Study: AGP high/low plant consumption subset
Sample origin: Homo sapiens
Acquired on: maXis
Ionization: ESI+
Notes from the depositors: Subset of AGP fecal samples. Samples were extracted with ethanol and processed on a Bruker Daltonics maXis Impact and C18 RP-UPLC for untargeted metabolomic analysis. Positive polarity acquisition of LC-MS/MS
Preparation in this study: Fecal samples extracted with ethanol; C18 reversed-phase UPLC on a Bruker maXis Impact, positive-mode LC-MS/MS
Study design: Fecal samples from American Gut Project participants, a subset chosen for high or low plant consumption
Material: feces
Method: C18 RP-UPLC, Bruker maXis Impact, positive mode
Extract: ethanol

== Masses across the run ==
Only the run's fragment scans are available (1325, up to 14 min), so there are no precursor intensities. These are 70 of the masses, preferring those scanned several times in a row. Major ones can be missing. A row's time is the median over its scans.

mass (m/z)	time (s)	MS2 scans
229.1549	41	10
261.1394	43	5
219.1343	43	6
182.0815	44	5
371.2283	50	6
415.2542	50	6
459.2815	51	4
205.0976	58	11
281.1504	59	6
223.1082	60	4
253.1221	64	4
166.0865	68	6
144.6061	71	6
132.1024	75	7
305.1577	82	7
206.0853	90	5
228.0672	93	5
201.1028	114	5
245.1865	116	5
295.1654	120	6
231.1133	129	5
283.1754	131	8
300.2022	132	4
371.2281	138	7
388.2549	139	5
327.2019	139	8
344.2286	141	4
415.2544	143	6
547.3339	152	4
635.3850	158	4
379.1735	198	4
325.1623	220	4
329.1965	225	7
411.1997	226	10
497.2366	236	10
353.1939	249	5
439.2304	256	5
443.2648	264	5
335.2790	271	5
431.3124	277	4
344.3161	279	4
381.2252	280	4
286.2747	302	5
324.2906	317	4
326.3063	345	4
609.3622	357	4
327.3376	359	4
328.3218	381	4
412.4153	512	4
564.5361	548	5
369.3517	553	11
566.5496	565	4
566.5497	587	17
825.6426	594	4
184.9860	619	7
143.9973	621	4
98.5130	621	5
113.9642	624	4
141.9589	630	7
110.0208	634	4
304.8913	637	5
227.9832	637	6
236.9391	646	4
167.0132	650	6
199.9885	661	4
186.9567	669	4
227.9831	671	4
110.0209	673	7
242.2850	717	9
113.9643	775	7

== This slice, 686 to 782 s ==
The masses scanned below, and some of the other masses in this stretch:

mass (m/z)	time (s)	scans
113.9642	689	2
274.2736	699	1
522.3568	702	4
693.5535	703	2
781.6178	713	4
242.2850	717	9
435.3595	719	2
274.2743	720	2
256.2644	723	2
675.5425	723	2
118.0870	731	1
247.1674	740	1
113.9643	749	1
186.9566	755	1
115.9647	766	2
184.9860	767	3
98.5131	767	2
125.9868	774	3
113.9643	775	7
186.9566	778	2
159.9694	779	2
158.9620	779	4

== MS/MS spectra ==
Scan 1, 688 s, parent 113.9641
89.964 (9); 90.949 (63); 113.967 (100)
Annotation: Likely iron adduct ion: FeC2H4NO+. A better scan would help confirm this.

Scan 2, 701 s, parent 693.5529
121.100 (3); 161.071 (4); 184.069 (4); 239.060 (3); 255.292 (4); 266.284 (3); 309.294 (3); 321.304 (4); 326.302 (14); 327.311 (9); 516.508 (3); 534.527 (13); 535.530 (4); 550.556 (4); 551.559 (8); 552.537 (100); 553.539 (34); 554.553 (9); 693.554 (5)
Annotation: Probably PE-Cer 35:0;O3, C37H77N2O7P, as [M+H]+.
Assigned peaks:
- m/z 693.554 precursor
- m/z 554.553 C35H72NO3+ (loss of C2H6NO4P)
- m/z 552.537 C35H70NO3+ (loss of C2H8NO4P)
- m/z 534.527 C35H68NO2+
- m/z 161.071 C9H9N2O+

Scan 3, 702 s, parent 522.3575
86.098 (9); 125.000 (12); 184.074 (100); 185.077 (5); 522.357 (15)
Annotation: The ion is C26H53NO7P+. Class: Glycerophospholipids. A better scan would help confirm this.
Assigned peaks:
- m/z 184.074 C5H15NO4P+
- m/z 125.000 C2H6O4P+

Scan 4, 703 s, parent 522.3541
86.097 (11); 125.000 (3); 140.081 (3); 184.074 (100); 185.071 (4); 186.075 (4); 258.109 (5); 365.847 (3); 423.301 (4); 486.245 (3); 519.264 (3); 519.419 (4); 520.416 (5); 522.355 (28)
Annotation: The ion is C26H53NO7P+. Class: Glycerophospholipids. A better scan would help confirm this.
Assigned peaks:
- m/z 522.355 precursor
- m/z 184.074 C5H15NO4P+
- m/z 86.097 C5H12N+

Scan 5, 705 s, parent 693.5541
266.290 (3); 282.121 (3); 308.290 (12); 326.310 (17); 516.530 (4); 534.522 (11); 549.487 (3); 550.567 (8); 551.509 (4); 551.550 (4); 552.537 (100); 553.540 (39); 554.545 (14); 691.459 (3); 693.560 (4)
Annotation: Probably PE-Cer 35:0;O3, C37H77N2O7P, as [M+H]+.
Assigned peaks:
- m/z 693.560 precursor
- m/z 552.537 C35H70NO3+ (loss of C2H8NO4P)
- m/z 551.550 C35H71N2O2+ (loss of C2H7O5P)

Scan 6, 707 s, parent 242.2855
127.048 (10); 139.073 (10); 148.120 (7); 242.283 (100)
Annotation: Best ion formula, uncertain: C16H36N+. A better scan would help confirm this.

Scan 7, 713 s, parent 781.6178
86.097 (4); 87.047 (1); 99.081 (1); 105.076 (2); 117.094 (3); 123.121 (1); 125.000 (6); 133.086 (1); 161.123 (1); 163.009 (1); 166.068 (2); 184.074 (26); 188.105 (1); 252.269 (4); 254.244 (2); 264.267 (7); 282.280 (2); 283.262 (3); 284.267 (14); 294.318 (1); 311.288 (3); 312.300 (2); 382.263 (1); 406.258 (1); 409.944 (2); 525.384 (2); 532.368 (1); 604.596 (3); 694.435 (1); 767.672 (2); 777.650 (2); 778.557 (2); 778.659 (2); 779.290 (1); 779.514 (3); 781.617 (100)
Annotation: Small ions: 99.081 C6H11O+, 86.097 C5H12N+. No formula scored well. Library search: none.

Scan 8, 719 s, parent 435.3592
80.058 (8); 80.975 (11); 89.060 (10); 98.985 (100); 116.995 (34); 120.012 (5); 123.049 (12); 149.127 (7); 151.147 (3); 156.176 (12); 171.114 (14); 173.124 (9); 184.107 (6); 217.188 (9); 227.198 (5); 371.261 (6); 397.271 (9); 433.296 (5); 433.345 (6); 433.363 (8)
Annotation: [M+H]+ of C24H51O4P; a weak lead is Tris(2-ethylhexyl)phosphate, CCCCC(CC)COP(=O)(OCC(CC)CCCC)OCC(CC)CCCC or something close to it. Class: Organic phosphoric acids and derivatives.
Assigned peaks:
- m/z 98.985 H4O4P+
Candidates for C24H51O4P [M+H]+, with the chance of each:
- Tris(2-ethylhexyl)phosphate, CCCCC(CC)COP(=O)(OCC(CC)CCCC)OCC(CC)CCCC: 33%
- none of these: 67%

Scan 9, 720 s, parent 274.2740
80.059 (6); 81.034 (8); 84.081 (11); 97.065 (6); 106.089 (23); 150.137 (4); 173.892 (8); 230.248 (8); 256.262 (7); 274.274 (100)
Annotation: The ion is C16H36NO2+.

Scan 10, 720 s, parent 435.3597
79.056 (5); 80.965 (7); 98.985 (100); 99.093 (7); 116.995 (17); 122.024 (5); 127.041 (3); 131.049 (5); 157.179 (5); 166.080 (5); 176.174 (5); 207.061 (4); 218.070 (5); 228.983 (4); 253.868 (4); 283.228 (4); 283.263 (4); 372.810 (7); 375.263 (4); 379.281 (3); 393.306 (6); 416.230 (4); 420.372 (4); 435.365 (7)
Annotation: [M+H]+ of C24H51O4P; a weak lead is Tris(2-ethylhexyl)phosphate, CCCCC(CC)COP(=O)(OCC(CC)CCCC)OCC(CC)CCCC or something close to it. Class: Organic phosphoric acids and derivatives.
Assigned peaks:
- m/z 435.365 precursor
- m/z 98.985 H4O4P+
Candidates for C24H51O4P [M+H]+, with the chance of each:
- Tris(2-ethylhexyl)phosphate, CCCCC(CC)COP(=O)(OCC(CC)CCCC)OCC(CC)CCCC: 36%
- didodecyl hydrogen phosphate, CCCCCCCCCCCCOP(=O)(O)OCCCCCCCCCCCC: 4%
- trioctyl phosphate, CCCCCCCCOP(=O)(OCCCCCCCC)OCCCCCCCC: 3%
- none of these: 57%

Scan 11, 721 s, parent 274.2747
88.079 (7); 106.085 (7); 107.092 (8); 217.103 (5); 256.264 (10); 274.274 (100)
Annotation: Ion C16H36NO2+, likely [M+H]+ of C16H35NO2; structure open.

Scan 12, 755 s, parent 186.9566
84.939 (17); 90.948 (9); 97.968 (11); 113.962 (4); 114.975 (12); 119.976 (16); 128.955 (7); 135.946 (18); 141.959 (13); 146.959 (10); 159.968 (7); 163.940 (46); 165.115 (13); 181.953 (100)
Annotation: Reads as inorganic or metal-containing ion.

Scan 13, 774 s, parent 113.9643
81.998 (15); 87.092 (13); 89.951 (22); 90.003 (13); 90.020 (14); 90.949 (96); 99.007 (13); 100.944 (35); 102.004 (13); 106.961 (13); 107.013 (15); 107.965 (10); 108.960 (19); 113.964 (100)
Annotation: Reads as inorganic or metal-containing ion.

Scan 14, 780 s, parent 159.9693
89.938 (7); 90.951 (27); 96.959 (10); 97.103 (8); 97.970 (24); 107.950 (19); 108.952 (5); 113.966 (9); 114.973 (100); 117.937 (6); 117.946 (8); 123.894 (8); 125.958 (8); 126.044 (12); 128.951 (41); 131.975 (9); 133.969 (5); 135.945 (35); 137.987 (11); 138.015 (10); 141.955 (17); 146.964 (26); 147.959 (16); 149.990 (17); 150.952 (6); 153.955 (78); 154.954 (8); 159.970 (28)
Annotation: Reads as inorganic or metal-containing ion.

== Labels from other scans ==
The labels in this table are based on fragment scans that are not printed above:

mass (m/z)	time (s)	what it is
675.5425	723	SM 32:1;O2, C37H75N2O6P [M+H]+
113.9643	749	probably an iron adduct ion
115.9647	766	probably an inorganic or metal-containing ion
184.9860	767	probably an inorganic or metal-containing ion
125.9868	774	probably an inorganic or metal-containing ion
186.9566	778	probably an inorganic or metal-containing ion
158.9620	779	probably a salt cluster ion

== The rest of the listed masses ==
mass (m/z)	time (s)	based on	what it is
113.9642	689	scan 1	probably an iron adduct ion
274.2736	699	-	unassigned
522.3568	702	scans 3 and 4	probably C26H53NO7P+
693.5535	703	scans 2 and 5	likely PE-Cer 35:0;O3, C37H77N2O7P [M+H]+
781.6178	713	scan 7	unassigned
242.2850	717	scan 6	tentatively C16H36N+
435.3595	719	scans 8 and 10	tentatively Tris(2-ethylhexyl)phosphate or an isomer, C24H51O4P [M+H]+, usually a lab contaminant
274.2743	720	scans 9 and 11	probably C16H35NO2 [M+H]+
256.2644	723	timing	probably [M+H-H2O]+ of the molecule that gives 274.2743 (C16H35NO2)
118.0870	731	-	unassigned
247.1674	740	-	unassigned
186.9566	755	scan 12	probably an inorganic or metal-containing ion
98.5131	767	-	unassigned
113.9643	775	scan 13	probably an inorganic or metal-containing ion
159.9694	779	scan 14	probably an inorganic or metal-containing ion

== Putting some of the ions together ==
- At 720 s, 2 masses probably come from one molecule, C16H35NO2: 274.2743 [M+H]+ and 256.2644 [M+H-H2O]+.